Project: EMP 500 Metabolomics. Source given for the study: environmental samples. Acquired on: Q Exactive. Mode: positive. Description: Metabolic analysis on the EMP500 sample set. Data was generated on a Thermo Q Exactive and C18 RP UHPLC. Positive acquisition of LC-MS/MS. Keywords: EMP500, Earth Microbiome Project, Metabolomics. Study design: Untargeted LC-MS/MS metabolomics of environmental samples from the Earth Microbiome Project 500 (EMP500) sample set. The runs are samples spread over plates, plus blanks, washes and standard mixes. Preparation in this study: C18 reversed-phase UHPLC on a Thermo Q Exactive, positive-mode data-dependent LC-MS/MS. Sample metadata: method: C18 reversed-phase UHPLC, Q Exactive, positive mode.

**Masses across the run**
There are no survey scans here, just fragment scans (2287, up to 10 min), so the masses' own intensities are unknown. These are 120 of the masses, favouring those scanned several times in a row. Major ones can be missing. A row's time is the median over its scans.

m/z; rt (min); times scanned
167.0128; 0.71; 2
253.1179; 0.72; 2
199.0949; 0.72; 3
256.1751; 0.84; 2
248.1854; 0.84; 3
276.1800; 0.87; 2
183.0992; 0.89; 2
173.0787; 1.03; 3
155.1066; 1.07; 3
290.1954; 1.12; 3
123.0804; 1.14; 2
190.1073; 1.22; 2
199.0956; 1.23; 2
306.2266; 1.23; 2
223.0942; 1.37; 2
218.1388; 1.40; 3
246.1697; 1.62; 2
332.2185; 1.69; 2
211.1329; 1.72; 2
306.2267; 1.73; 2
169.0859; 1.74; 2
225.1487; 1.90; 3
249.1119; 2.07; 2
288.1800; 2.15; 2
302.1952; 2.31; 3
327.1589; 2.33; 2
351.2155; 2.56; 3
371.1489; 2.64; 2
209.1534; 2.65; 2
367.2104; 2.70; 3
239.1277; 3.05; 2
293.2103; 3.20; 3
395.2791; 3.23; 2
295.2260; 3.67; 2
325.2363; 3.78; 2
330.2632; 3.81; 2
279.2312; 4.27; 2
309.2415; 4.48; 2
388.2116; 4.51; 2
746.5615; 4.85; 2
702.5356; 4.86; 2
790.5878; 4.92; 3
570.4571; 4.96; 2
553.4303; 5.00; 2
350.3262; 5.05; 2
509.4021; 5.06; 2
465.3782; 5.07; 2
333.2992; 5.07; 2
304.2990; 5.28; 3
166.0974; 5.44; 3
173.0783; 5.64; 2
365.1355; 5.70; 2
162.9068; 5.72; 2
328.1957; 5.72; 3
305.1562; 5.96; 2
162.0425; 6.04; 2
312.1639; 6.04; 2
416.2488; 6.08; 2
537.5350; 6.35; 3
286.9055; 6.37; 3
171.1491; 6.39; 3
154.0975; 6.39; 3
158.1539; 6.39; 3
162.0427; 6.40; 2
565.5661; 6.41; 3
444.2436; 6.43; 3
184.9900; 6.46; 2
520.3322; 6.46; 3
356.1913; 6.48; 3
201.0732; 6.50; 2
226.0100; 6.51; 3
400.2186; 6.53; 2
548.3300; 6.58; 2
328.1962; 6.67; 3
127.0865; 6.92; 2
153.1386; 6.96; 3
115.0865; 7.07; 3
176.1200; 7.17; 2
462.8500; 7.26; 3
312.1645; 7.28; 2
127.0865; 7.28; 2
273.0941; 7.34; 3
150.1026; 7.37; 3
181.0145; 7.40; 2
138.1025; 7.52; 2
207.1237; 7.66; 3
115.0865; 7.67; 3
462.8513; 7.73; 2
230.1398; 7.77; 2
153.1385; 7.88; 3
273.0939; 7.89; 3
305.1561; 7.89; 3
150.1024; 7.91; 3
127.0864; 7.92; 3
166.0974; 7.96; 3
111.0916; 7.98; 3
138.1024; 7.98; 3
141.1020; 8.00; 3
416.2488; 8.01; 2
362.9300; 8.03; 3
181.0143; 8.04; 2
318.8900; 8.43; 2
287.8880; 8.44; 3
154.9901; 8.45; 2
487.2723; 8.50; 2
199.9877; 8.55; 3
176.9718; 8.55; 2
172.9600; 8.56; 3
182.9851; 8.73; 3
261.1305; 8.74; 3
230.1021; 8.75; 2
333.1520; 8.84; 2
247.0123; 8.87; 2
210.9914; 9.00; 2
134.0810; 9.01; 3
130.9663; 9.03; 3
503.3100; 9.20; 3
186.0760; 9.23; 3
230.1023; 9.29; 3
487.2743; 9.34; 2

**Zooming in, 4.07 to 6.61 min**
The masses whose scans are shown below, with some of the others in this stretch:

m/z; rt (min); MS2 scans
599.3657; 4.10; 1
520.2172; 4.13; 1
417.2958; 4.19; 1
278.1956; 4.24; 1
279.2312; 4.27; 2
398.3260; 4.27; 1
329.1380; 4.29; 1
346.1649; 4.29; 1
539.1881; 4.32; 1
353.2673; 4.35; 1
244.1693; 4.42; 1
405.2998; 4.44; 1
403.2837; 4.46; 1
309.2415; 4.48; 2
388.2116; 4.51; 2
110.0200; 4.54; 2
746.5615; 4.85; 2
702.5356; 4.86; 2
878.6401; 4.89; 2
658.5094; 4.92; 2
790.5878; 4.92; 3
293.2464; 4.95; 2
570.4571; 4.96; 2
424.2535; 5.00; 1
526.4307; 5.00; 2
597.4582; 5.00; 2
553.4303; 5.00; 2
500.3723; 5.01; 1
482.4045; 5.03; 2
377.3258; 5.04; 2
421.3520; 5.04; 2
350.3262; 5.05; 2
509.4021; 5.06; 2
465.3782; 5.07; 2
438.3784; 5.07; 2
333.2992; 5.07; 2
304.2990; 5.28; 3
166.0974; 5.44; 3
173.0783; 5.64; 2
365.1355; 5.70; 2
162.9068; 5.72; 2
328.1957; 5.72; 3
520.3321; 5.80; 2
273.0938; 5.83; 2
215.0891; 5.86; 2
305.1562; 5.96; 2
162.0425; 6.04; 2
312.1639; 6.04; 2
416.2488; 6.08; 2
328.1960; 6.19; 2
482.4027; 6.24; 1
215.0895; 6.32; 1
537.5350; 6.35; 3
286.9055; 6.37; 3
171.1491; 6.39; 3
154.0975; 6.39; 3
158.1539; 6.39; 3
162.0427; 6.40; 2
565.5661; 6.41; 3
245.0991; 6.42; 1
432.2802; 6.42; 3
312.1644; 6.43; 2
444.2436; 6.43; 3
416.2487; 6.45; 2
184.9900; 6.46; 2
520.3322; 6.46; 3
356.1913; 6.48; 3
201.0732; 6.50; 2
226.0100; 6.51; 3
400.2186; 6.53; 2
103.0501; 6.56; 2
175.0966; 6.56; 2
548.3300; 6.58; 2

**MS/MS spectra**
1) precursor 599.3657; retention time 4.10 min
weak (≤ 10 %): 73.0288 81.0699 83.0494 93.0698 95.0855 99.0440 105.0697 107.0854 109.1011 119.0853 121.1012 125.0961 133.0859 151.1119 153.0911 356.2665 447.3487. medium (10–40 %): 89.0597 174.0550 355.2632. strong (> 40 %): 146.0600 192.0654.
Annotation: Likely formula C34H47NO7 ([M+NH4]+, ion C34H51N2O7+). Estimated probability 0.93.
Possible structures for C34H47NO7 [M+NH4]+ (probability): CC(CCC(=O)O)C1CCC2C3C(O)CC4CC(OC(=O)CC5C(=O)Nc6ccccc65)CCC4(C)C3CC(O)C12C (in silico) (0.15); none of these (0.85)
Fragment ions: 81.0699 C6H9+; 93.0698 C7H9+; 95.0855 C7H11+; 99.0440 C5H7O2+; 107.0854 C8H11+; 109.1011 C8H13+; 125.0961 C8H13O+; 146.0600 C9H8NO+; 174.0550 C10H8NO2+; 192.0654 C10H10NO3+; 355.2632 C24H35O2+

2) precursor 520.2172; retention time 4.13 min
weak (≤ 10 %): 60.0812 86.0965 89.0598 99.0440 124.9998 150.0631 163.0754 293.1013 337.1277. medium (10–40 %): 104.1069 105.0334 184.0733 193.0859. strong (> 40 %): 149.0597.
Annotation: Likely formula C26H30O10 ([M+NH4]+, ion C26H34NO10+). Estimated probability 0.97. Likely class: Benzene and substituted derivatives.
Possible structures for C26H30O10 [M+NH4]+ (probability): O=C(CCC(=O)OCCOCCOC(=O)c1ccccc1)OCCOCCOC(=O)c1ccccc1 (in silico) (0.23); none of these (0.77)
Fragment ions: 99.0440 C5H7O2+; 105.0334 C7H5O+; 149.0597 C9H9O2+; 193.0859 C11H13O3+

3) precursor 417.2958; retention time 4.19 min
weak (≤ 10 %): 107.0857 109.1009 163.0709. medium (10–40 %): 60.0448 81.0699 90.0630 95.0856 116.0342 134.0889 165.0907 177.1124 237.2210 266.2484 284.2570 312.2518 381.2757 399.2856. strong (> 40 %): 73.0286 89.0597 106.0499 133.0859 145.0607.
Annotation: Likely formula C21H40N2O6 ([M+H]+, ion C21H41N2O6+). Estimated probability 0.99.
Fragment ions: 60.0448 C2H6NO+; 73.0286 C3H5O2+; 81.0699 C6H9+; 95.0856 C7H11+; 106.0499 C3H8NO3+; 107.0857 C8H11+; 109.1009 C8H13+; 116.0342 C4H6NO3+; 145.0607 C5H9N2O3+; 163.0709 C5H11N2O4+; 165.0907 C10H13O2+; 237.2210 C16H29O+; 266.2484 C17H32NO+; 284.2570 C17H34NO2+; 312.2518 C18H34NO3+; 381.2757 C21H37N2O4+; 399.2856 C21H39N2O5+

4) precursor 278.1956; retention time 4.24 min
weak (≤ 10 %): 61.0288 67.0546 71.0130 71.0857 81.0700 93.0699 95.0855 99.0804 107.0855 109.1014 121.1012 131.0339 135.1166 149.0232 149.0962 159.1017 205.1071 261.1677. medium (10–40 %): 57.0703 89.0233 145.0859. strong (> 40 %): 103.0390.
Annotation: Likely formula C13H24O5 ([M+NH4]+, ion C13H28NO5+). Estimated probability 0.90.
Fragment ions: 57.0703 C4H9+; 61.0288 C2H5O2+; 71.0130 C3H3O2+; 89.0233 C3H5O3+; 103.0390 C4H7O3+; 145.0859 C7H13O3+; 159.1017 C8H15O3+

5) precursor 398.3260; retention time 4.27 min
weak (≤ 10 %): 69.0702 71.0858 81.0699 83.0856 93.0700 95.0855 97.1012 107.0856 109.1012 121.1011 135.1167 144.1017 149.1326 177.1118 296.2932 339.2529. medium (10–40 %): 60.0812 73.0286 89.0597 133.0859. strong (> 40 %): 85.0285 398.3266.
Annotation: acylcarnitine; CAR 16:1; C23H43NO4; [M+H]+. The chain is known only by its carbons and double bonds.
Fragment ions: 60.0812 C3H10N+; 73.0286 C3H5O2+; 81.0699 C6H9+; 85.0285 C4H5O2+; 95.0855 C7H11+; 109.1012 C8H13+; 398.3266 precursor

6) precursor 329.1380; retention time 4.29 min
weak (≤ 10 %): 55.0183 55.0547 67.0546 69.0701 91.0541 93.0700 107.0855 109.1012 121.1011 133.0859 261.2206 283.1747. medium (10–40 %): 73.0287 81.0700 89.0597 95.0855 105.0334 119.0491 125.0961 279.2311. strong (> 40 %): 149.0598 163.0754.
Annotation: Likely formula C19H20O5 ([M+H]+, ion C19H21O5+). Estimated probability 0.96.
Fragment ions: 55.0183 C3H3O+; 55.0547 C4H7+; 67.0546 C5H7+; 69.0701 C5H9+; 73.0287 C3H5O2+; 81.0700 C6H9+; 91.0541 C7H7+; 93.0700 C7H9+; 95.0855 C7H11+; 105.0334 C7H5O+; 107.0855 C8H11+; 109.1012 C8H13+; 119.0491 C8H7O+; 121.1011 C9H13+; 125.0961 C8H13O+; 149.0598 C9H9O2+; 163.0754 C10H11O2+

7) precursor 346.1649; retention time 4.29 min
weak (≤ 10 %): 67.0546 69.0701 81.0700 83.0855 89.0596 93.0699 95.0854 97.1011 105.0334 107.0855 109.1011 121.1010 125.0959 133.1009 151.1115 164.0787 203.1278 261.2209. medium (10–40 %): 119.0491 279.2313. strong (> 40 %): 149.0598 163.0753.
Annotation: Elutes with scan 6, and the two masses fit one molecule, C19H20O5, as [M+H]+ there and [M+NH4]+ here. So this ion is probably C19H24NO5+.
Possible structures for C19H20O5 [M+NH4]+ (probability): 2-(2-benzoyloxyethoxy)ethyl 4-methylbenzoate, Cc1ccc(C(=O)OCCOCCOC(=O)c2ccccc2)cc1 (0.39); Cc1cccc(C(=O)OCCOCCOC(=O)c2ccccc2)c1 (in silico) (0.04); none of these (0.57)
Fragment ions: 67.0546 C5H7+; 69.0701 C5H9+; 81.0700 C6H9+; 95.0854 C7H11+; 97.1011 C7H13+; 105.0334 C7H5O+; 107.0855 C8H11+; 109.1011 C8H13+; 119.0491 C8H7O+; 121.1010 C9H13+; 125.0959 C8H13O+; 133.1009 C10H13+; 149.0598 C9H9O2+; 163.0753 C10H11O2+; 203.1278 C10H19O4+

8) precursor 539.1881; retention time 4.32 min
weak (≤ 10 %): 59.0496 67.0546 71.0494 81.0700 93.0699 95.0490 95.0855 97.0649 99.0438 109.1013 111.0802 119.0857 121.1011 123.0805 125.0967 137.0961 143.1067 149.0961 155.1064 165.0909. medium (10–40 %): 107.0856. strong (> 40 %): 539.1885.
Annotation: Likely formula C27H32O10 ([M+Na]+, ion C27H32NaO10+). This ion alone may not settle the call. Estimated probability 0.91.
Fragment ions: 59.0496 C3H7O+; 67.0546 C5H7+; 71.0494 C4H7O+; 81.0700 C6H9+; 93.0699 C7H9+; 95.0490 C6H7O+; 95.0855 C7H11+; 97.0649 C6H9O+; 99.0438 C5H7O2+; 107.0856 C8H11+; 109.1013 C8H13+; 111.0802 C7H11O+; 119.0857 C9H11+; 121.1011 C9H13+; 123.0805 C8H11O+; 125.0967 C8H13O+; 137.0961 C9H13O+; 143.1067 C8H15O2+; 149.0961 C10H13O+; 155.1064 C9H15O2+; 165.0909 C10H13O2+; 539.1885 precursor

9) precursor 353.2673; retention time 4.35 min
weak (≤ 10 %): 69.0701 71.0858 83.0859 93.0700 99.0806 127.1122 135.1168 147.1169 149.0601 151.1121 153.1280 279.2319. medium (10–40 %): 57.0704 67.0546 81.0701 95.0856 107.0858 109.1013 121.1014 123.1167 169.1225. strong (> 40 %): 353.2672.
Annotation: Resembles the [M+H]+ spectrum of FA 18:3;O (m/z 295.2268); the precursor differs by +C3H6O. That gives C21H36O4 ([M+H]+). The formula is firmer than the structure.
Fragment ions: 57.0704 C4H9+; 67.0546 C5H7+; 69.0701 C5H9+; 71.0858 C5H11+; 81.0701 C6H9+; 83.0859 C6H11+; 93.0700 C7H9+; 95.0856 C7H11+; 99.0806 C6H11O+; 107.0858 C8H11+; 109.1013 C8H13+; 121.1014 C9H13+; 123.1167 C9H15+; 127.1122 C8H15O+; 135.1168 C10H15+; 147.1169 C11H15+; 151.1121 C10H15O+; 153.1280 C10H17O+; 353.2672 precursor

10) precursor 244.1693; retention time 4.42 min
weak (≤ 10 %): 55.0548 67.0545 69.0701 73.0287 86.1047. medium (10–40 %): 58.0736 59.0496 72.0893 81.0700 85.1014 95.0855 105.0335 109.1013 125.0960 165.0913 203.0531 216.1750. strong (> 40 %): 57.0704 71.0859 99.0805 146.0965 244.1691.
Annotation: Likely formula C16H21NO ([M+H]+, ion C16H22NO+). Estimated probability 0.94.
Fragment ions: 55.0548 C4H7+; 57.0704 C4H9+; 59.0496 C3H7O+; 67.0545 C5H7+; 69.0701 C5H9+; 71.0859 C5H11+; 81.0700 C6H9+; 85.1014 C6H13+; 95.0855 C7H11+; 99.0805 C6H11O+; 105.0335 C7H5O+; 109.1013 C8H13+; 125.0960 C8H13O+; 146.0965 C10H12N+; 216.1750 C15H22N+; 244.1691 precursor

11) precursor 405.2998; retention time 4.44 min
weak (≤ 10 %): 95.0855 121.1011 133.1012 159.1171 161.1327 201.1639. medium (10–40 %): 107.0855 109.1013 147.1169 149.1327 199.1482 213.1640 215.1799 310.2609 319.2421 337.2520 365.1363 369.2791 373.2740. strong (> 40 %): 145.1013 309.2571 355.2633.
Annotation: Putatively methyl (3alpha)-3-hydroxy-12-oxocholan-24-oate (C25H40O4, [M+H]+): C1CC2CC(O)CCC2(C)C2CC(=O)C3(C)C(C(C)CCC(=O)OC)CCC3C12.
Fragment ions: 95.0855 C7H11+; 107.0855 C8H11+; 109.1013 C8H13+; 121.1011 C9H13+; 133.1012 C10H13+; 145.1013 C11H13+; 147.1169 C11H15+; 149.1327 C11H17+; 159.1171 C12H15+; 161.1327 C12H17+; 199.1482 C15H19+; 201.1639 C15H21+; 213.1640 C16H21+; 215.1799 C16H23+; 309.2571 C23H33+; 319.2421 C24H31+; 337.2520 C24H33O+; 355.2633 C24H35O2+; 369.2791 C25H37O2+; 373.2740 C24H37O3+

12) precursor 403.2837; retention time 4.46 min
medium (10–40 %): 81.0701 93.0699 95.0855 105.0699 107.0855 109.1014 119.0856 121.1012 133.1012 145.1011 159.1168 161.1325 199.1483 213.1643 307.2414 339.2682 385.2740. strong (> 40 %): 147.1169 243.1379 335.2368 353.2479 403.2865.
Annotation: Ion formula C25H39O4+; adduct and structure open. Estimated probability 0.99. Likely class: Steroids and steroid derivatives.
Fragment ions: 81.0701 C6H9+; 93.0699 C7H9+; 95.0855 C7H11+; 105.0699 C8H9+; 107.0855 C8H11+; 109.1014 C8H13+; 119.0856 C9H11+; 121.1012 C9H13+; 133.1012 C10H13+; 145.1011 C11H13+; 147.1169 C11H15+; 159.1168 C12H15+; 161.1325 C12H17+; 199.1483 C15H19+; 213.1643 C16H21+; 243.1379 C16H19O2+; 307.2414 C23H31+; 335.2368 C24H31O+; 339.2682 C24H35O+; 353.2479 C24H33O2+; 385.2740 C25H37O3+; 403.2865 precursor

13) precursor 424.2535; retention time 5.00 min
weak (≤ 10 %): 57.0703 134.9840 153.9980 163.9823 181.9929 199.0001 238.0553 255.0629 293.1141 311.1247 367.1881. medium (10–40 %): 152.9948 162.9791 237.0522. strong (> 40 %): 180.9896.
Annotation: Best ion formula, uncertain: C20H40O7P+. The selected precursor is its M+1 isotope peak. Estimated probability 0.68.

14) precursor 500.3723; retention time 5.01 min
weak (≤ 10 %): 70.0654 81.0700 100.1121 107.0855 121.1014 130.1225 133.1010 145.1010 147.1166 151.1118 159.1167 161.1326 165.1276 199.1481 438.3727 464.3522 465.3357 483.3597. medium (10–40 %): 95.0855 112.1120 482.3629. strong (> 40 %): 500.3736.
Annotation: Ion formula C31H50NO4+; adduct and structure open. Estimated probability 0.93.
Fragment ions: 70.0654 C4H8N+; 81.0700 C6H9+; 95.0855 C7H11+; 100.1121 C6H14N+; 107.0855 C8H11+; 112.1120 C7H14N+; 121.1014 C9H13+; 130.1225 C7H16NO+; 133.1010 C10H13+; 145.1010 C11H13+; 147.1166 C11H15+; 151.1118 C10H15O+; 159.1167 C12H15+; 161.1326 C12H17+; 165.1276 C11H17O+; 199.1481 C15H19+; 438.3727 C30H48NO+; 464.3522 C31H46NO2+; 465.3357 C31H45O3+; 482.3629 C31H48NO3+; 500.3736 precursor

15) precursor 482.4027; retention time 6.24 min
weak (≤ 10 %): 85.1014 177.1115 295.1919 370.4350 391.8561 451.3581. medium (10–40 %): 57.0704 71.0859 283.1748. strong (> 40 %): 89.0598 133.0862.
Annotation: Likely formula C25H52O7 ([M+NH4]+, ion C25H56NO7+). Estimated probability 0.89.
Possible structures for C25H52O7 [M+NH4]+ (probability): CCCCCCCCCCCCCOCCOCCOCCOCCOCCOCCO (0.28); CCCCCCCCCCCC(C)OCCOCCOCCOCCOCCOCCO (in silico) (0.06); none of these (0.66)
Fragment ions: 57.0704 C4H9+; 71.0859 C5H11+; 85.1014 C6H13+; 283.1748 C12H27O7+

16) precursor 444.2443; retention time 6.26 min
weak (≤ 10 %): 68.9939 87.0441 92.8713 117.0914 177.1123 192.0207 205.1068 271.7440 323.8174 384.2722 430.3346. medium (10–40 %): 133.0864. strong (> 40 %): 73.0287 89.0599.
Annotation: Likely formula C18H34O11 ([M+NH4]+, ion C18H38NO11+). Estimated probability 0.80.
Possible structures for C18H34O11 [M+NH4]+ (probability): O=C(O)CCOCCOCCOCCOCCOCCOCCOCCC(=O)O (0.15); O=COCCOCCOCCOCCOCCOCCOCCOCCOC=O (in silico) (0.14); none of these (0.71)
Fragment ions: 73.0287 C3H5O2+; 87.0441 C4H7O2+; 89.0599 C4H9O2+; 117.0914 C6H13O2+; 133.0864 C6H13O3+; 177.1123 C8H17O4+; 205.1068 C9H17O5+

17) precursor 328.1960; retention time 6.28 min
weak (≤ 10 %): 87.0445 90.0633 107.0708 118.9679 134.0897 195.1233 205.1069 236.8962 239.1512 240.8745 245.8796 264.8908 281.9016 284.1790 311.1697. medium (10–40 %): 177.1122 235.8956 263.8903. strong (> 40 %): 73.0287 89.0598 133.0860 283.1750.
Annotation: [M+NH4]+ of C13H26O8, probably O=COCCOCCOCCOCCOCCOCCO. Estimated probability 0.75.
Possible structures for C13H26O8 [M+NH4]+ (probability): O=COCCOCCOCCOCCOCCOCCO (0.75); none of these (0.25)
Fragment ions: 73.0287 C3H5O2+; 89.0598 C4H9O2+ (piece *CCOCCO); 133.0860 C6H13O3+ (piece *CCOCCOCCO); 177.1122 C8H17O4+ (piece *CCOCCOCCOCCO); 283.1750 C12H27O7+; 311.1697 C13H27O8+

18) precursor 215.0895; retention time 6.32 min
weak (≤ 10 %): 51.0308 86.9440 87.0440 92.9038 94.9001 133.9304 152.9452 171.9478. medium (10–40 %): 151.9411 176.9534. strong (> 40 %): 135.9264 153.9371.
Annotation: Likely inorganic or metal-containing ion. A better scan would help confirm this. Estimated probability 0.76.

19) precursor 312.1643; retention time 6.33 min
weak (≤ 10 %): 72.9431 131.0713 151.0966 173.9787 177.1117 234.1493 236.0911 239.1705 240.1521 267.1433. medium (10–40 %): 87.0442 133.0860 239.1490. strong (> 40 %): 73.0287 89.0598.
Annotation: Likely formula C12H22O8 ([M+NH4]+, ion C12H26NO8+). Estimated probability 0.75.
Possible structures for C12H22O8 [M+NH4]+ (probability): O=COCCOCCOCCOCCOCCOC=O (in silico) (0.18); none of these (0.82)
Fragment ions: 73.0287 C3H5O2+; 87.0442 C4H7O2+; 89.0598 C4H9O2+; 133.0860 C6H13O3+; 177.1117 C8H17O4+; 239.1490 C10H23O6+; 267.1433 C11H23O7+

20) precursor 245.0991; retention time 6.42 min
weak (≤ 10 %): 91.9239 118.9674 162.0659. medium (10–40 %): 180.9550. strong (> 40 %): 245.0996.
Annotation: Best ion formula, uncertain: C9H18NaO6+. This ion alone may not settle the call.

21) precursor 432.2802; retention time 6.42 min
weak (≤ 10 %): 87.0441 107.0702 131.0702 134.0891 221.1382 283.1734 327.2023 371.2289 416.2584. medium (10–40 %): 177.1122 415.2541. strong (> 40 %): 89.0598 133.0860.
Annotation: [M+NH4]+ of C18H38O10, probably Nonaethylene glycol, OCCOCCOCCOCCOCCOCCOCCOCCOCCO. Estimated probability 0.88.
Possible structures for C18H38O10 [M+NH4]+ (probability): Nonaethylene glycol, OCCOCCOCCOCCOCCOCCOCCOCCOCCO (0.88); none of these (0.12)
Fragment ions: 87.0441 C4H7O2+; 89.0598 C4H9O2+ (piece *CCOCCO); 133.0860 C6H13O3+ (piece *CCOCCOCCO); 177.1122 C8H17O4+ (piece *CCOCCOCCOCCO); 415.2541 C18H39O10+

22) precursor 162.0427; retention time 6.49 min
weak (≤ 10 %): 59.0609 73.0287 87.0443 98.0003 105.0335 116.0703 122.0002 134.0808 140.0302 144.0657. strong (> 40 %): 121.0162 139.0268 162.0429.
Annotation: Reads as calcium adduct ion (CaC2H10N4O2+). Estimated probability 0.67.

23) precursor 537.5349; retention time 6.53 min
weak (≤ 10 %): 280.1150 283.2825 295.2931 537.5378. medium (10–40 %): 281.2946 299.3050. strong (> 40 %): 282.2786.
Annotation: [M+H]+ of C34H68N2O2; probably N-[2-(hexadecanoylamino)ethyl]hexadecanamide, CCCCCCCCCCCCCCCC(=O)NCCNC(=O)CCCCCCCCCCCCCCC or a near isomer. Estimated probability 0.73.
Fragment ions: 281.2946 C18H37N2+; 282.2786 C18H36NO+; 299.3050 C18H39N2O+; 537.5378 precursor

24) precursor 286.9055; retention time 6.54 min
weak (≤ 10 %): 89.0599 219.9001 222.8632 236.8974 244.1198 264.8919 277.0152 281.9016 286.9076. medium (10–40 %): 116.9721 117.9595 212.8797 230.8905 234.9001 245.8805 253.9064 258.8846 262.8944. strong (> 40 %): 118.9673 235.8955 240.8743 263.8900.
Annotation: Likely inorganic or metal-containing ion. Estimated probability 0.80.

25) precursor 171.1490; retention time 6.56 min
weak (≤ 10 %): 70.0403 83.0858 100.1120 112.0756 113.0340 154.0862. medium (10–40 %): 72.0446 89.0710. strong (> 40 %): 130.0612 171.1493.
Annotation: Likely formula C9H18N2O ([M+H]+, ion C9H19N2O+).

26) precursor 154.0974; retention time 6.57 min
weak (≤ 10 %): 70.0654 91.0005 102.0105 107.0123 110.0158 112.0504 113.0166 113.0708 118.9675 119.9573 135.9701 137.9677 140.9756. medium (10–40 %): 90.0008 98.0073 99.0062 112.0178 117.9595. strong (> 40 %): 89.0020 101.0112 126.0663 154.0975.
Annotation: Likely formula C7H11N3O ([M+H]+, ion C7H12N3O+). Some main peaks are unassigned, so the spectrum may be mixed.

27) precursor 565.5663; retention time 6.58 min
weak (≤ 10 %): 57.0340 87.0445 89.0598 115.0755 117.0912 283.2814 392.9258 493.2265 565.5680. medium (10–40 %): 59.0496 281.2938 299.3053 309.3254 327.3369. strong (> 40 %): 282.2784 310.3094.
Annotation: [M+H]+ of C36H72N2O2; probably N-[2-(hexadecanoylamino)ethyl]octadecanamide, CCCCCCCCCCCCCCCCCC(=O)NCCNC(=O)CCCCCCCCCCCCCCC or a near isomer. Estimated probability 0.78. Likely class: Fatty Acyls.
Fragment ions: 57.0340 C3H5O+; 59.0496 C3H7O+; 115.0755 C6H11O2+; 281.2938 C18H37N2+; 282.2784 C18H36NO+; 299.3053 C18H39N2O+; 309.3254 C20H41N2+; 310.3094 C20H40NO+; 327.3369 C20H43N2O+; 565.5680 precursor

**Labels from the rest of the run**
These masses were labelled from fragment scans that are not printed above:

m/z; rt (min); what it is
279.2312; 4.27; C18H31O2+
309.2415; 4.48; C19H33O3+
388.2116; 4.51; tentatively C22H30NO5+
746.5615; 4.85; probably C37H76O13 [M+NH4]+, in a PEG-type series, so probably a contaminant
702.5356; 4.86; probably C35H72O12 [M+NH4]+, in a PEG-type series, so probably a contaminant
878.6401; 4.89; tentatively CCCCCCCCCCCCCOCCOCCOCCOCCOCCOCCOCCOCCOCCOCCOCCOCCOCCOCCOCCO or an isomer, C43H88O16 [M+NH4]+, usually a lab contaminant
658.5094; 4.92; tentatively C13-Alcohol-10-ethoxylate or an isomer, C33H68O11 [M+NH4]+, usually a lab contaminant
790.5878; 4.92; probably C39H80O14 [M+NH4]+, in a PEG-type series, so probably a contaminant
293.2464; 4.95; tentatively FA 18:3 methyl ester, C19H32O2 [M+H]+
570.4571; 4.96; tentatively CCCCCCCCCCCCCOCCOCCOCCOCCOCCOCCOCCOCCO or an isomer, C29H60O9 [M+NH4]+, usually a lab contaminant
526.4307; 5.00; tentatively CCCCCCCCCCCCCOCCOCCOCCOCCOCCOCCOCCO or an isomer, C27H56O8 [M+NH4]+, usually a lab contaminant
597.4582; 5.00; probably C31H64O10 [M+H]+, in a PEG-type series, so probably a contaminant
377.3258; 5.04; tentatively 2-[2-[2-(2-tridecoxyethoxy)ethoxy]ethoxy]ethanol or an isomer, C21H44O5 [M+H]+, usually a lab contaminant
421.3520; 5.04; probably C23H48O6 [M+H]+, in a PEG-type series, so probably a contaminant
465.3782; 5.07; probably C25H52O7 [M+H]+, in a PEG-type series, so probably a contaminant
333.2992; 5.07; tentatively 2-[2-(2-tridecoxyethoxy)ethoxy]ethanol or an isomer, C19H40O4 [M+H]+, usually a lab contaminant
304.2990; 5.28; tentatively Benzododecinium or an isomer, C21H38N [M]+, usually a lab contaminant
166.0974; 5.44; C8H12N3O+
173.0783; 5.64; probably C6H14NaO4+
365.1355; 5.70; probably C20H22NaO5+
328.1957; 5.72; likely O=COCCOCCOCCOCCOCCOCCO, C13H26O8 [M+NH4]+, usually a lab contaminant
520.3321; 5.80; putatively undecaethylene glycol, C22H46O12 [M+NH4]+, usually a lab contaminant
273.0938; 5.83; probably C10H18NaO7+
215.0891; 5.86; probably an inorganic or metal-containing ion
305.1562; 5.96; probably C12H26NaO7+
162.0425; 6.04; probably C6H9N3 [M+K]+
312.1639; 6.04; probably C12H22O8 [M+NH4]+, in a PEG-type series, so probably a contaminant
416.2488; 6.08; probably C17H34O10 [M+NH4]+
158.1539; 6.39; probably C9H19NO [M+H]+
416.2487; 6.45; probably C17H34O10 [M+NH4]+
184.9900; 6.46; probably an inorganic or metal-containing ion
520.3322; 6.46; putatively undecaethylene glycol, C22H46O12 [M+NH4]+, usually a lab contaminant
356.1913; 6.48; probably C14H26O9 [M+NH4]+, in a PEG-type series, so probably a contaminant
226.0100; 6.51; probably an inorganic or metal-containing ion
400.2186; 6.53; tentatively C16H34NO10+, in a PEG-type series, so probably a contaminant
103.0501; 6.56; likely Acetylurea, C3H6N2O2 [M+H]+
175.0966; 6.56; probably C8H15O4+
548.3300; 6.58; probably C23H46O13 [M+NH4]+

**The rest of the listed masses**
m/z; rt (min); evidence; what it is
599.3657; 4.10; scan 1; probably C34H47NO7 [M+NH4]+
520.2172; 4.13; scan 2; probably C26H30O10 [M+NH4]+
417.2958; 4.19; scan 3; probably C21H40N2O6 [M+H]+
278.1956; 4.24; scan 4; probably C13H24O5 [M+NH4]+
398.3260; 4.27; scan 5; CAR 16:1, C23H43NO4 [M+H]+
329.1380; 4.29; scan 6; probably C19H20O5 [M+H]+
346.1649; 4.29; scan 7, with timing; probably [M+NH4]+ of the molecule that gives 329.1380 (C19H20O5)
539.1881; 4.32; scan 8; probably C27H32O10 [M+Na]+
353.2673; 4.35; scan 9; probably C21H36O4 [M+H]+
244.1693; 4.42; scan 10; probably C16H21NO [M+H]+
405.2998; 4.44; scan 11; putatively methyl (3alpha)-3-hydroxy-12-oxocholan-24-oate, C25H40O4 [M+H]+
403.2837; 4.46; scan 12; C25H39O4+
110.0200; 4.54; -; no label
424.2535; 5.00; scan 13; perhaps an isotope peak of C20H40O7P+
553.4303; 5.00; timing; probably [M+H]+ of the molecule that gives 570.4571 (tentatively CCCCCCCCCCCCCOCCOCCOCCOCCOCCOCCOCCOCCO or an isomer), usually a lab contaminant
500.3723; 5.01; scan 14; C31H50NO4+
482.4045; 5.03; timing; probably [M+NH4]+ of the molecule that gives 465.3782 (C25H52O7), in a PEG-type series, so probably a contaminant
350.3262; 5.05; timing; probably [M+NH4]+ of the molecule that gives 333.2992 (tentatively 2-[2-(2-tridecoxyethoxy)ethoxy]ethanol or an isomer), usually a lab contaminant
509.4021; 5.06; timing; probably [M+H]+ of the molecule that gives 526.4307 (tentatively CCCCCCCCCCCCCOCCOCCOCCOCCOCCOCCOCCO or an isomer), usually a lab contaminant
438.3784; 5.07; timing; probably [M+NH4]+ of the molecule that gives 421.3520 (C23H48O6), in a PEG-type series, so probably a contaminant
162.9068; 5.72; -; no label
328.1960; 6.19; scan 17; likely O=COCCOCCOCCOCCOCCOCCO, C13H26O8 [M+NH4]+, usually a lab contaminant
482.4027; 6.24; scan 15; probably C25H52O7 [M+NH4]+
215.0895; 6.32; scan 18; probably an inorganic or metal-containing ion
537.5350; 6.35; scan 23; likely N-[2-(hexadecanoylamino)ethyl]hexadecanamide or an isomer, C34H68N2O2 [M+H]+, usually a lab contaminant
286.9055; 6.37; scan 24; probably an inorganic or metal-containing ion
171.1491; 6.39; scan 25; probably C9H18N2O [M+H]+
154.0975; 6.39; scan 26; probably C7H11N3O [M+H]+ (the spectrum may be mixed)
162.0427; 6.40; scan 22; probably a calcium adduct ion
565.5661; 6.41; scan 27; likely N-[2-(hexadecanoylamino)ethyl]octadecanamide or an isomer, C36H72N2O2 [M+H]+, usually a lab contaminant
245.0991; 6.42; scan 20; tentatively C9H18NaO6+
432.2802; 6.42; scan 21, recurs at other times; likely Nonaethylene glycol, C18H38O10 [M+NH4]+, usually a lab contaminant (perhaps background, or a peak's tail)
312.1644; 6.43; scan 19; probably C12H22O8 [M+NH4]+, in a PEG-type series, so probably a contaminant
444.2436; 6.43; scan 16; probably C18H34O11 [M+NH4]+, in a PEG-type series, so probably a contaminant
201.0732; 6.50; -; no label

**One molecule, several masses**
- At 4.29 min, 2 masses probably come from one molecule, C19H20O5: 329.1380 [M+H]+ and 346.1649 [M+NH4]+.
- At 4.96 min, 2 masses probably come from one molecule, tentatively CCCCCCCCCCCCCOCCOCCOCCOCCOCCOCCOCCOCCO or an isomer (C29H60O9), usually a lab contaminant: 570.4571 [M+NH4]+ and 553.4303 [M+H]+.
- At 5.00 min, 2 masses probably come from one molecule, tentatively CCCCCCCCCCCCCOCCOCCOCCOCCOCCOCCOCCO or an isomer (C27H56O8), usually a lab contaminant: 526.4307 [M+NH4]+ and 509.4021 [M+H]+.
- At 5.04 min, 2 masses probably come from one molecule, C23H48O6, in a PEG-type series, so probably a contaminant: 421.3520 [M+H]+ and 438.3784 [M+NH4]+.
- At 5.07 min, 2 masses probably come from one molecule, C25H52O7, in a PEG-type series, so probably a contaminant: 465.3782 [M+H]+ and 482.4045 [M+NH4]+.
- At 5.07 min, 2 masses probably come from one molecule, tentatively 2-[2-(2-tridecoxyethoxy)ethoxy]ethanol or an isomer (C19H40O4), usually a lab contaminant: 333.2992 [M+H]+ and 350.3262 [M+NH4]+.